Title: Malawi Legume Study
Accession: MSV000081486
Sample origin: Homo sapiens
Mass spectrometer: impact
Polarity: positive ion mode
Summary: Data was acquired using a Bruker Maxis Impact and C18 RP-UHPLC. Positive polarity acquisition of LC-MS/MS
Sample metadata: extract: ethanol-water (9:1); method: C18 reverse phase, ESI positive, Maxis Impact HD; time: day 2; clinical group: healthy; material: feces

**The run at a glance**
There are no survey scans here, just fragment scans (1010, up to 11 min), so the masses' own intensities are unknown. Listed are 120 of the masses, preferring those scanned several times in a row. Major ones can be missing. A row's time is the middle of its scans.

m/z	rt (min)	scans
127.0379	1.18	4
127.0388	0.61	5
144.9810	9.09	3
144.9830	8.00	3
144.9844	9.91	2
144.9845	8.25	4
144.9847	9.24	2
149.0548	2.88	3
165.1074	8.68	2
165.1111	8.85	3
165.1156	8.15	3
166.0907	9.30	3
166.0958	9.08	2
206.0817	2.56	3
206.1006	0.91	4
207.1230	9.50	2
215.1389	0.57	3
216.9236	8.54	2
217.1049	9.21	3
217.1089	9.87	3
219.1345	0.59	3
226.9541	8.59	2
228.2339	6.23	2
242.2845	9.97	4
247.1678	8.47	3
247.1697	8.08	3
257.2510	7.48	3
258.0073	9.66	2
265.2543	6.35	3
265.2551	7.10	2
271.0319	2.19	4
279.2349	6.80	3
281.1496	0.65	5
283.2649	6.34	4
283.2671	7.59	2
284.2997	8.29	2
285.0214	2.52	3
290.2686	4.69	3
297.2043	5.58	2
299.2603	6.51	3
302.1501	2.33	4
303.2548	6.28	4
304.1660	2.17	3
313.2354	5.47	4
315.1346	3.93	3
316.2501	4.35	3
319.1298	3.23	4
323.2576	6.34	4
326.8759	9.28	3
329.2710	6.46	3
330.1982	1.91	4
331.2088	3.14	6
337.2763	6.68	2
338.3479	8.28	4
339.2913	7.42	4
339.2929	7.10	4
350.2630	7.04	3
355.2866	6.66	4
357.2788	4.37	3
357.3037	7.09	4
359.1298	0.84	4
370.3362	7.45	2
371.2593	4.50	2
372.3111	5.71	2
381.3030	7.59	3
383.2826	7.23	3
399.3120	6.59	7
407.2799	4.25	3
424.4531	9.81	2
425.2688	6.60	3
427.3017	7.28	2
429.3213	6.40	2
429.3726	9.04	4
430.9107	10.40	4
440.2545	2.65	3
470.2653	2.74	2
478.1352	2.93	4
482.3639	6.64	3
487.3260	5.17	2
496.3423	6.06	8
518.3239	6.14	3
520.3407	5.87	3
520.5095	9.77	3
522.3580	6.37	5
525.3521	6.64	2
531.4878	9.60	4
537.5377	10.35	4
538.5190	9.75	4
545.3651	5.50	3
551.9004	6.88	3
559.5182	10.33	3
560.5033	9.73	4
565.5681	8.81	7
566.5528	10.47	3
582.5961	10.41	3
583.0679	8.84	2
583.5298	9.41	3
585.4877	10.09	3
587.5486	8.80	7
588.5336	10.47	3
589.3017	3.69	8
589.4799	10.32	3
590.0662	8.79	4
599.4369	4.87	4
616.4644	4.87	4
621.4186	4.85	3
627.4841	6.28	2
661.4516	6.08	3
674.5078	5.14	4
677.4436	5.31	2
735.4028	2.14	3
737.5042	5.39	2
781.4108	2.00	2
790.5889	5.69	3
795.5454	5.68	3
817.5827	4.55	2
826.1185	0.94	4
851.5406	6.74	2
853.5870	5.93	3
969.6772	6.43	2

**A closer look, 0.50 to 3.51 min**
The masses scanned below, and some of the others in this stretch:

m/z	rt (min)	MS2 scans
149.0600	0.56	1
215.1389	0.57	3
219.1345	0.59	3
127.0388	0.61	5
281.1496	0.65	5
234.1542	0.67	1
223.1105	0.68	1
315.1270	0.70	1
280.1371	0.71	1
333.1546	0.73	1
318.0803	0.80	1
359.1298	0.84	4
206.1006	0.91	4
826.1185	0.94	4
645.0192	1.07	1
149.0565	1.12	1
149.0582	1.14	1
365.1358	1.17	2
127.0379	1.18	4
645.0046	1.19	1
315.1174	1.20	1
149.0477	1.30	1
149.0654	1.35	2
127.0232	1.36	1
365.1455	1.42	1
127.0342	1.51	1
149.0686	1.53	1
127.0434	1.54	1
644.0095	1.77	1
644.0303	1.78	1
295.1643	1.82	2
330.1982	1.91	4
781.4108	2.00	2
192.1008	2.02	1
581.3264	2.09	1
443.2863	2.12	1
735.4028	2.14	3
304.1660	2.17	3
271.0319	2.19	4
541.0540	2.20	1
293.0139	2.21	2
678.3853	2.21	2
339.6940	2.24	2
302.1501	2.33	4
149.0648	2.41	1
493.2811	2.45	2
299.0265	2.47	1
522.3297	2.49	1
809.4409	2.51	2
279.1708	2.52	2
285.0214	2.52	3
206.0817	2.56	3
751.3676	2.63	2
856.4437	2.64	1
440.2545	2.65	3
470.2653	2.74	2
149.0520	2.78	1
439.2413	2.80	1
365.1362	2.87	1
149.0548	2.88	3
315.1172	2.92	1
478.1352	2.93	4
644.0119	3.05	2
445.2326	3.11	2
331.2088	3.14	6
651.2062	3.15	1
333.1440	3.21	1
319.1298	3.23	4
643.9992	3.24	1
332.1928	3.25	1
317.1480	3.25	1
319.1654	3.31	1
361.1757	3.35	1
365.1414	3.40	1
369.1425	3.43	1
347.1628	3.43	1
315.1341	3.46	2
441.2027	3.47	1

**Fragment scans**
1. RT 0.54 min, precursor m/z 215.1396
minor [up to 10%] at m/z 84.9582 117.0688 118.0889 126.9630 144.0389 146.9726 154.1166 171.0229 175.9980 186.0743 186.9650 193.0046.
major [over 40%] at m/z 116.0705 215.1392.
C10H19N2O3+; most likely C10H18N2O3 as [M+H]+. No structure assigned. This scan alone may not settle the call. (p = 0.92).
Peak formulas, by exact mass:
- 116.0705 C5H10NO2+
- 117.0688 C9H9+
- 215.1392 C10H19N2O3+ (precursor)

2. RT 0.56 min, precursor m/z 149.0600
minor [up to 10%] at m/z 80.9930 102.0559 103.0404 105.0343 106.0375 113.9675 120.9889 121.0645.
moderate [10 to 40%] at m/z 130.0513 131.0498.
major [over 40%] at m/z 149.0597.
C9H9O2+; most likely C9H8O2 as [M+H]+. No structure assigned.

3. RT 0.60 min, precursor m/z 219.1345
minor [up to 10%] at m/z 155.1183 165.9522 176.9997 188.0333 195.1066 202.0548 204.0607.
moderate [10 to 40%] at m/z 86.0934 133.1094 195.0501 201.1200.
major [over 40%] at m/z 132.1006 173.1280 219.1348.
The ion is C9H19N2O4+.

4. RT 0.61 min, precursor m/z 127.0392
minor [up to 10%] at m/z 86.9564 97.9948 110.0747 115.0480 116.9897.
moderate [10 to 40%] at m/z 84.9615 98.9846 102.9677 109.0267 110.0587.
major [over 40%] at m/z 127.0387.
Tentative composition C6H7O3+.

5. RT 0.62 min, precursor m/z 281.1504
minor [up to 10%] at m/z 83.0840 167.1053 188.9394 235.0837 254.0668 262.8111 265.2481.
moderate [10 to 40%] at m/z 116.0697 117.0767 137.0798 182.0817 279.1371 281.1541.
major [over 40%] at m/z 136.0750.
Tentative composition C14H21N2O4+. (p = 0.55).
Peak formulas, by exact mass:
- 116.0697 C5H10NO2+
- 136.0750 C8H10NO+
- 182.0817 C9H12NO3+

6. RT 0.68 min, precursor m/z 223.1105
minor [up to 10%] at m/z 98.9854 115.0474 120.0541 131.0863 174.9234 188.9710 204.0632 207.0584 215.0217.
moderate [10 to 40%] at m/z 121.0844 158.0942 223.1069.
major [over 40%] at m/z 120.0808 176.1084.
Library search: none. No confident formula. Fragments with one fitting formula: 131.0863 C10H11+.

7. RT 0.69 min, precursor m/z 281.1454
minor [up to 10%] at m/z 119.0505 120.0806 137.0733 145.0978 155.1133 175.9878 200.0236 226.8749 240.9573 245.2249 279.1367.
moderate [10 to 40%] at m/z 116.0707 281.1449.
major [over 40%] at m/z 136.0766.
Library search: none. No confident formula. Fragments with one fitting formula: 136.0766 C8H10NO+, 116.0707 C5H10NO2+. Possible markers: 136.0766 (tyrosine immonium).

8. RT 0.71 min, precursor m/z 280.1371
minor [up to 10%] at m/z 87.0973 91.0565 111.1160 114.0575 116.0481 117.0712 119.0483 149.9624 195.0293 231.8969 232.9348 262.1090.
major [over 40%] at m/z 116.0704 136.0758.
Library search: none. Candidate ion formulas, none certain: C15H22NO2S+, score 0.58; C11H22NO7+, score 0.18. Top candidate: [M+H]+ of C15H21NO2S. If C15H22NO2S+: assigned ions: 136.0758 C8H10NO+, 116.0704 C5H10NO2+, 91.0565 C4H11S+.

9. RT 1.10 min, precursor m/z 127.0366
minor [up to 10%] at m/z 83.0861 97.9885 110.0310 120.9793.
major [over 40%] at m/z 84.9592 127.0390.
Likely inorganic or metal-containing ion. This scan alone may not settle the call. (p = 0.53)

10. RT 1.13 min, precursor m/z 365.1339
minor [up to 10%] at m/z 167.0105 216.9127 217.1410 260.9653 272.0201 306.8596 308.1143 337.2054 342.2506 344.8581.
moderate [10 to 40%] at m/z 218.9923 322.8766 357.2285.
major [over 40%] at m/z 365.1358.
Tentative composition C20H22NaO5+. This ion alone may not settle the call.

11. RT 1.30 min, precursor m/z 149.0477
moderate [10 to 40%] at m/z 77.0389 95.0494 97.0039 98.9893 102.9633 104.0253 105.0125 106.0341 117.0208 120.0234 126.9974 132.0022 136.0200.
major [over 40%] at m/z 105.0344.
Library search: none. No confident formula. Mass differences fit CH4O to 117.0208, CH3NO to 104.0253. Fragments with one fitting formula: 77.0389 C6H5+.

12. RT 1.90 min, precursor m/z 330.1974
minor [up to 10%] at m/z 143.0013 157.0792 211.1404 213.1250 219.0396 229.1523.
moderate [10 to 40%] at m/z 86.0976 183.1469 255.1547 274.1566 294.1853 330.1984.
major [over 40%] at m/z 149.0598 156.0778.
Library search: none. No confident formula. Fragments with one fitting formula: 86.0976 C5H12N+. Possible markers: 86.0976 (leucine or isoleucine immonium).

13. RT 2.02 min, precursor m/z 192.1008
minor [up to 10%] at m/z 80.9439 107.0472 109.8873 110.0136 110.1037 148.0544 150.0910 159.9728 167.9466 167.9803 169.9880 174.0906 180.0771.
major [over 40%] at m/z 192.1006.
Tentative composition C11H14NO2+. This scan alone may not settle the call.

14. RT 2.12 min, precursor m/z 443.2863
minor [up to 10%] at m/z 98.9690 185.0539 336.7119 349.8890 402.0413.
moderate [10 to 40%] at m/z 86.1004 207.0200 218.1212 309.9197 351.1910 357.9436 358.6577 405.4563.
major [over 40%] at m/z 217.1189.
Tentative composition C21H39N4O6+. (p = 0.56).
Peak formulas, by exact mass:
- 217.1189 C9H17N2O4+
- 351.1910 C18H27N2O5+

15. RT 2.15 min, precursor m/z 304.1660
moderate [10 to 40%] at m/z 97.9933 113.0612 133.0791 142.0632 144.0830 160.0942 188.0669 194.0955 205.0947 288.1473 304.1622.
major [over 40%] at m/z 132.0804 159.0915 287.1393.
C16H22N3O3+; most likely C16H21N3O3 as [M+H]+. No structure assigned. (p = 0.82).
Chance of each structure for C16H21N3O3 [M+H]+:
- tryptophylvaline, CC(C)C(NC(=O)C(N)Cc1c[nH]c2ccccc12)C(=O)O (0.10)
- COC(=O)C(C)(C)NC(=O)C(N)Cc1c[nH]c2ccccc12 (in silico) (0.06)
- 2-(2-aminopentanoylamino)-3-(1H-indol-3-yl)propanoic acid, CCCC(N)C(=O)NC(Cc1c[nH]c2ccccc12)C(=O)O (0.06)
- Val-trp, CC(C)C(N)C(=O)NC(Cc1c[nH]c2ccccc12)C(=O)O (0.03)
- something else (0.75)
Peak formulas, by exact mass:
- 132.0804 C9H10N+
- 159.0915 C10H11N2+
- 194.0955 C14H12N+
- 287.1393 C16H19N2O3+
- 304.1622 C16H22N3O3+ (precursor)

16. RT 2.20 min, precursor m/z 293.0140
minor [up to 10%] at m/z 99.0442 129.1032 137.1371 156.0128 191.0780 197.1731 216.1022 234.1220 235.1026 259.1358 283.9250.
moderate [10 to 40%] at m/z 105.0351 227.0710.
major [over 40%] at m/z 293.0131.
Tentative composition C9H10N4NaO2S2+. This scan alone may not settle the call.

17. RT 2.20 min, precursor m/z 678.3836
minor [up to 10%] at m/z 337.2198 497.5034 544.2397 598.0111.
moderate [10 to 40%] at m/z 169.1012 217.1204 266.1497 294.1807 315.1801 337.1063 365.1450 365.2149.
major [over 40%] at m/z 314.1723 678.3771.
C32H52N7O9+; most likely C32H51N7O9 as [M+H]+. No structure assigned. (p = 0.91). Likely class: Polypeptides. This scan alone may not settle the call.
Chance of each structure for C32H51N7O9 [M+H]+:
- CC(N)C(=O)N1CCCC1C(=O)N1CCCC1C(=O)NC(C(=O)N1CCCC1C(=O)N1CCCC1C(=O)NC(C(=O)O)C(C)O)C(C)C (in silico) (0.18)
- something else (0.82)
Peak formulas, by exact mass:
- 169.1012 C13H13+
- 217.1204 C10H13N6+
- 266.1497 C13H20N3O3+
- 294.1807 C15H24N3O3+
- 365.1450 C16H21N4O6+
- 678.3771 C32H52N7O9+ (precursor)

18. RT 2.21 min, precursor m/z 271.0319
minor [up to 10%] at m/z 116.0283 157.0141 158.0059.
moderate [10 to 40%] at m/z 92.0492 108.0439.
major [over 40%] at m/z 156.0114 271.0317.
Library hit: sulfamethizole; C9H10N4O2S2; [M+H]+; c1cc(S(=O)(=O)Nc2nnc(C)s2)ccc1N.
Peak formulas, by exact mass:
- 92.0492 C6H6N+
- 108.0439 C6H6NO+
- 116.0283 C3H6N3S+
- 156.0114 C6H6NO2S+
- 271.0317 C9H11N4O2S2+ (precursor)

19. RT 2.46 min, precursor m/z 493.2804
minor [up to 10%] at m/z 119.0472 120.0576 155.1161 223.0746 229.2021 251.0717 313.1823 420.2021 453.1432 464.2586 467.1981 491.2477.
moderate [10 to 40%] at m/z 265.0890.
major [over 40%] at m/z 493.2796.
The ion is C28H37N4O4+. This scan alone may not settle the call.

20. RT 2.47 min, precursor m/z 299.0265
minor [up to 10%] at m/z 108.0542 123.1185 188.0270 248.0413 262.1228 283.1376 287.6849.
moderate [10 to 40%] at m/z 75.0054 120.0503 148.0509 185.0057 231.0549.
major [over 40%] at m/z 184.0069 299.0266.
C10H11N4O3S2+; most likely C10H10N4O3S2 as [M+H]+. No structure assigned. This scan alone may not settle the call. (p = 0.85).
Chance of each structure for C10H10N4O3S2 [M+H]+:
- Cc1nnc(NS(=O)(=O)c2ccc(NC=O)cc2)s1 (in silico) (0.12)
- 4-[(5-methyl-1,3,4-thiadiazol-2-yl)sulfamoyl]benzamide, Cc1nnc(NS(=O)(=O)c2ccc(C(N)=O)cc2)s1 (0.04)
- something else (0.84)
Peak formulas, by exact mass:
- 148.0509 C7H6N3O+
- 184.0069 C7H6NO3S+
- 188.0270 C9H6N3S+
- 299.0266 C10H11N4O3S2+ (precursor)

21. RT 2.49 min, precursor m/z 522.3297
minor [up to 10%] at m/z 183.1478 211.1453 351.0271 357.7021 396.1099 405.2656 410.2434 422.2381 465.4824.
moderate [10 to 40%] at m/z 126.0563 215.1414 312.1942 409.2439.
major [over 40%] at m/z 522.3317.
C26H44N5O6+; most likely C26H43N5O6 as [M+H]+. No structure assigned. This scan alone may not settle the call. (p = 0.91).
Chance of each structure for C26H43N5O6 [M+H]+:
- CCC(C)C(N)C(=O)N1CCCC1C(=O)N1CCCC1C(=O)N1CCCC1C(=O)NC(C(=O)O)C(C)C (in silico) (0.08)
- CC(C)CC(N)C(=O)N1CCCC1C(=O)N1CCCC1C(=O)N1CCCC1C(=O)NC(C(=O)O)C(C)C (in silico) (0.07)
- something else (0.85)
Peak formulas, by exact mass:
- 126.0563 C6H8NO2+
- 211.1453 C11H19N2O2+
- 409.2439 C20H33N4O5+
- 410.2434 C24H32N3O3+
- 422.2381 C20H32N5O5+
- 522.3317 C26H44N5O6+ (precursor)

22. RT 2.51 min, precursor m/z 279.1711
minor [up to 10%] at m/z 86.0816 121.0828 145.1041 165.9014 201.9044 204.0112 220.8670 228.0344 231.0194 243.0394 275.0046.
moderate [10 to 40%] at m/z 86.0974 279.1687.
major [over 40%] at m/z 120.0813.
C15H23N2O3+; most likely C15H22N2O3 as [M+H]+. No structure assigned. (p = 0.89). Likely class: Carboxylic acids and derivatives. This scan alone may not settle the call.
Peak formulas, by exact mass:
- 86.0974 C5H12N+
- 120.0813 C8H10N+
- 279.1687 C15H23N2O3+ (precursor)

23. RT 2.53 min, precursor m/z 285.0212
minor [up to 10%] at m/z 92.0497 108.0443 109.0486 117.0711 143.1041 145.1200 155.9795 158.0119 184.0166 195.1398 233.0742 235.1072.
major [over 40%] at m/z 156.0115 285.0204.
[M+H]+ of C10H9ClN4O2S, probably Sulfachloropyridazine, Nc1ccc(S(=O)(=O)Nc2ccc(Cl)nn2)cc1. (p = 0.84).
Chance of each structure for C10H9ClN4O2S [M+H]+:
- Sulfachloropyridazine, Nc1ccc(S(=O)(=O)Nc2ccc(Cl)nn2)cc1 (0.84)
- Sulfaclozine, Nc1ccc(S(=O)(=O)Nc2cncc(Cl)n2)cc1 (0.04)
- something else (0.12)
Peak formulas, by exact mass:
- 92.0497 C6H6N+
- 108.0443 C6H6NO+
- 156.0115 C6H6NO2S+
- 158.0119 C5H5ClN3O+
- 285.0204 C10H10ClN4O2S+ (precursor)

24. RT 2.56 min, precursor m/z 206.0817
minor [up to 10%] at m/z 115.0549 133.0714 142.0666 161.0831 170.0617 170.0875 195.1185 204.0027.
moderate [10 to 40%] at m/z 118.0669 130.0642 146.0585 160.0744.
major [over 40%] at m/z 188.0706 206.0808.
[M+H]+ of C11H11NO3, probably Indolelactic acid, O=C(O)C(O)Cc1c[nH]c2ccccc12. (p = 0.85).
Chance of each structure for C11H11NO3 [M+H]+:
- Indolelactic acid, O=C(O)C(O)Cc1c[nH]c2ccccc12 (0.85)
- something else (0.15)
Peak formulas, by exact mass:
- 115.0549 C9H7+
- 130.0642 C9H8N+ indolylmethyl (quinolinium)
- 188.0706 C11H10NO2+
- 206.0808 C11H12NO3+ (precursor)

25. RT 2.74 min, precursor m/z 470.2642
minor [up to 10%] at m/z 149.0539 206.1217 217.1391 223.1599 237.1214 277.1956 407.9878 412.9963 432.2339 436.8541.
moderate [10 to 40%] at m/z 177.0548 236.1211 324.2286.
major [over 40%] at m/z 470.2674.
The ion is C26H36N3O5+. This scan alone may not settle the call.

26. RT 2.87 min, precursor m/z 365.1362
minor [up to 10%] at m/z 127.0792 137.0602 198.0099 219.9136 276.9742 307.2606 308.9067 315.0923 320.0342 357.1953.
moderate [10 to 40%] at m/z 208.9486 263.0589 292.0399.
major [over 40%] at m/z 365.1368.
The ion is C20H22NaO5+. This ion alone may not settle the call.

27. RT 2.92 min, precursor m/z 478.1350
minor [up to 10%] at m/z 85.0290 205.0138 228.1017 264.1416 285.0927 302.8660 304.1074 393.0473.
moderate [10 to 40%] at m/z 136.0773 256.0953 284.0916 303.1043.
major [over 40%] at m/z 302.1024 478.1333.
Tentative composition C22H24NO11+. (p = 0.55).
Peak formulas, by exact mass:
- 85.0290 C4H5O2+
- 228.1017 C14H14NO2+
- 256.0953 C15H14NO3+
- 284.0916 C16H14NO4+
- 302.1024 C16H16NO5+
- 393.0473 C17H13O11+
- 478.1333 C22H24NO11+ (precursor)

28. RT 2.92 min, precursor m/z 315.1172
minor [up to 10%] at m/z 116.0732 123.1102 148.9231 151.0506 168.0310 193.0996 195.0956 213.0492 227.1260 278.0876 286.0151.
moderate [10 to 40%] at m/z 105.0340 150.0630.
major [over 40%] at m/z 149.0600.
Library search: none. Candidate ion formulas, none certain: C17H19N2O2S+, score 0.28.

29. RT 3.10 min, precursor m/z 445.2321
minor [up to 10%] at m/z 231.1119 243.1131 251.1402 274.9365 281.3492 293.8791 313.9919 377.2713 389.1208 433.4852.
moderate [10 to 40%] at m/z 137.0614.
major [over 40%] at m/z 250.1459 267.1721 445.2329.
Tentative composition C24H33N2O6+. (p = 0.58).
Chance of each structure for C24H32N2O6 [M+H]+:
- JBIR-94, COc1cc(CCC(=O)NCCCCNC(=O)CCc2ccc(O)c(OC)c2)ccc1O (0.39)
- something else (0.61)
Peak formulas, by exact mass:
- 231.1119 C13H15N2O2+
- 243.1131 C14H15N2O2+
- 251.1402 C13H19N2O3+
- 267.1721 C14H23N2O3+
- 445.2329 C24H33N2O6+ (precursor)

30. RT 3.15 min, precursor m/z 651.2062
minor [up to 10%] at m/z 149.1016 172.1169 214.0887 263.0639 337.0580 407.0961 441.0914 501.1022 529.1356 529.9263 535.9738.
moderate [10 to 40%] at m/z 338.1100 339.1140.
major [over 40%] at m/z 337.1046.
Tentative composition C32H36NaO13+. (p = 0.53).
Peak formulas, by exact mass:
- 337.0580 C15H13O9+
- 441.0914 C24H18NaO7+

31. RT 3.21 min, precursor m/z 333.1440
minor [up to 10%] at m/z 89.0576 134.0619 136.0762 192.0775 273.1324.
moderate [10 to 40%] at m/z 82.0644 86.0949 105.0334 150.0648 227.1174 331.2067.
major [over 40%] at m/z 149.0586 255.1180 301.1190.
C17H21N2O5+; most likely C17H20N2O5 as [M+H]+. No structure assigned. This scan alone may not settle the call. (p = 0.85).
Peak formulas, by exact mass:
- 82.0644 C5H8N+
- 105.0334 C7H5O+
- 136.0762 C8H10NO+
- 149.0586 C9H9O2+
- 227.1174 C14H15N2O+
- 301.1190 C16H17N2O4+

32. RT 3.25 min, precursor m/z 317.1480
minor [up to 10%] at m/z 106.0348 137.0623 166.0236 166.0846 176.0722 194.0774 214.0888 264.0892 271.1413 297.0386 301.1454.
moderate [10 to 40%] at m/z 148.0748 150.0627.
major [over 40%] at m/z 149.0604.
The ion is C17H21N2O4+. This scan alone may not settle the call. (p = 0.96).
Peak formulas, by exact mass:
- 148.0748 C9H10NO+
- 149.0604 C9H9O2+

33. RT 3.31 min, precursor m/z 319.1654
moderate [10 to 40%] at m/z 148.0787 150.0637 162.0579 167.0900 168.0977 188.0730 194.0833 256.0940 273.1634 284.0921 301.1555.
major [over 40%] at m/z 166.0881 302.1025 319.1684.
Tentative composition C17H23N2O4+. This scan alone may not settle the call. Some main peaks are unassigned, so the spectrum may be mixed.

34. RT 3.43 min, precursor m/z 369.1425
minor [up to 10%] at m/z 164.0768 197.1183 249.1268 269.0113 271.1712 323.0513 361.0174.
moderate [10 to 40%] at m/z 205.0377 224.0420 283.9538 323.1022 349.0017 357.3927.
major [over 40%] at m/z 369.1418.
The ion is C18H22N2NaO5+. This ion alone may not settle the call.

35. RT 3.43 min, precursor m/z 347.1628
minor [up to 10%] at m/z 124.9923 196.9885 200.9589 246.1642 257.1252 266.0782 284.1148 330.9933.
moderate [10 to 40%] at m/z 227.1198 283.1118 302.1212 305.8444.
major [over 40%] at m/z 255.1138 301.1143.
Tentative composition C18H23N2O5+. This scan alone may not settle the call. Some main peaks are unassigned, so the spectrum may be mixed.

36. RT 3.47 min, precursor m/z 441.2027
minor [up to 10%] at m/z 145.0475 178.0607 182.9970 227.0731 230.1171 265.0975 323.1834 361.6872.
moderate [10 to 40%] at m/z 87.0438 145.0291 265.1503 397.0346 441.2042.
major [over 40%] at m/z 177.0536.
[M+H]+ of C24H28N2O6; probably Diferuloyl putrescine, COc1cc(C=CC(=O)NCCCCNC(=O)C=Cc2ccc(O)c(OC)c2)ccc1O or a near isomer. (p = 0.74).
Chance of each structure for C24H28N2O6 [M+H]+:
- Diferuloyl putrescine, COc1cc(C=CC(=O)NCCCCNC(=O)C=Cc2ccc(O)c(OC)c2)ccc1O (0.45)
- COc1ccc(C=CC(=O)NCCCCNC(=O)C=Cc2ccc(OC)c(O)c2)cc1O (0.11)
- something else (0.44)
Peak formulas, by exact mass:
- 87.0438 C4H7O2+
- 145.0291 C9H5O2+
- 177.0536 C10H9O3+
- 230.1171 C14H16NO2+
- 265.0975 C16H13N2O2+
- 441.2042 C24H29N2O6+ (precursor)

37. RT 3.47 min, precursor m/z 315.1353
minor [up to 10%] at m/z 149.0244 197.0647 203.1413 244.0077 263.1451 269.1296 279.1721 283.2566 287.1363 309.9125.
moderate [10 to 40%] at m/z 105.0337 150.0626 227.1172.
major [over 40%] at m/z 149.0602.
C17H19N2O4+; most likely C17H18N2O4 as [M+H]+. No structure assigned. (p = 0.80).
Peak formulas, by exact mass:
- 105.0337 C7H5O+
- 149.0244 C8H5O3+
- 149.0602 C9H9O2+
- 227.1172 C14H15N2O+
- 269.1296 C16H17N2O2+

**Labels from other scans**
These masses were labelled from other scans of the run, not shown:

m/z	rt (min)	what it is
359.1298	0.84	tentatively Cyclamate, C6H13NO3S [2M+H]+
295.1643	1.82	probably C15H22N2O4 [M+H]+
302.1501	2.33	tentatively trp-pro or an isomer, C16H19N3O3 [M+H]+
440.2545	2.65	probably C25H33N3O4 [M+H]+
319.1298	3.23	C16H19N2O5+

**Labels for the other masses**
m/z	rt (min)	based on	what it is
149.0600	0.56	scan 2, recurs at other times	probably C9H8O2 [M+H]+ (perhaps background, or a peak's tail)
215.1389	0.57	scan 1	probably C10H18N2O3 [M+H]+
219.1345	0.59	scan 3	probably C9H19N2O4+
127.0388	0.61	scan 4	tentatively C6H7O3+
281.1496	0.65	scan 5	tentatively C14H21N2O4+
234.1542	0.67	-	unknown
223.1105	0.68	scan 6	unknown
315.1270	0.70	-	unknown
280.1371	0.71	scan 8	unknown
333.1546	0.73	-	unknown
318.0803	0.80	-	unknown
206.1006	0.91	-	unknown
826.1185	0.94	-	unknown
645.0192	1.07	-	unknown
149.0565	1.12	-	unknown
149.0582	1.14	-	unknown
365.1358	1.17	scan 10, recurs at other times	tentatively C20H22NaO5+ (perhaps background, or a peak's tail)
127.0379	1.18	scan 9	probably an inorganic or metal-containing ion
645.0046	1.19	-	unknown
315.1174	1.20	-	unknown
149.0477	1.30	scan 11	unknown
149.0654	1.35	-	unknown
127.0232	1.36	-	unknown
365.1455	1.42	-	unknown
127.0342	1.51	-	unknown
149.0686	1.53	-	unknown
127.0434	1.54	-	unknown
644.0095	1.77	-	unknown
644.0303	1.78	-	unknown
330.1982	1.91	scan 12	unknown
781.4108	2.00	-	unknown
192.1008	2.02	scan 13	tentatively C11H14NO2+
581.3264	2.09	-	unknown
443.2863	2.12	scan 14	tentatively C21H39N4O6+
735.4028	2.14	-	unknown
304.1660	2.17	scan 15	probably C16H21N3O3 [M+H]+
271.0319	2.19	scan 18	putatively sulfamethizole, C9H10N4O2S2 [M+H]+, often an added standard
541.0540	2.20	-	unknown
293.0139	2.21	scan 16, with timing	probably [M+Na]+ of the molecule that gives 271.0319 (putatively sulfamethizole), often an added standard
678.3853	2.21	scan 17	probably C32H51N7O9 [M+H]+
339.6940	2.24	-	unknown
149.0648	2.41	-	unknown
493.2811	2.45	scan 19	probably C28H37N4O4+
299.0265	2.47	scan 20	probably C10H10N4O3S2 [M+H]+
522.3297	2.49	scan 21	probably C26H43N5O6 [M+H]+
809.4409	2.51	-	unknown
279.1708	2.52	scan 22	probably C15H22N2O3 [M+H]+
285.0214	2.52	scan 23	likely Sulfachloropyridazine, C10H9ClN4O2S [M+H]+, often an added standard
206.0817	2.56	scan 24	likely Indolelactic acid, C11H11NO3 [M+H]+
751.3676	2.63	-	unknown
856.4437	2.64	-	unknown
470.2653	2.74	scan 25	probably C26H36N3O5+
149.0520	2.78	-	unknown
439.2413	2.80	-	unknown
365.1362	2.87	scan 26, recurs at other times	probably C20H22NaO5+ (perhaps background, or a peak's tail)
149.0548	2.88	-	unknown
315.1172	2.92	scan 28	unknown
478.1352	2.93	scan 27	tentatively C22H24NO11+
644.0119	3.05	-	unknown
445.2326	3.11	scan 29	tentatively C24H33N2O6+
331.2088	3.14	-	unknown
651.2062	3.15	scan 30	tentatively C32H36NaO13+
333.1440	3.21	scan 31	probably C17H20N2O5 [M+H]+
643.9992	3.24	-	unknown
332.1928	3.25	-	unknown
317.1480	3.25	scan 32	probably C17H21N2O4+
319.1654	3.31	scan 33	tentatively C17H23N2O4+ (the spectrum may be mixed)
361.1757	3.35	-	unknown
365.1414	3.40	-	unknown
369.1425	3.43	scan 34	probably C18H22N2NaO5+
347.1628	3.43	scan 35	tentatively C18H23N2O5+ (the spectrum may be mixed)
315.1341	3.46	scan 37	probably C17H18N2O4 [M+H]+
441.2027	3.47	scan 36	likely Diferuloyl putrescine or an isomer, C24H28N2O6 [M+H]+

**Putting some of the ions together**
- At 2.19 min, 2 masses probably come from one molecule, putatively sulfamethizole (C9H10N4O2S2), often an added standard: 271.0319 [M+H]+ and 293.0139 [M+Na]+.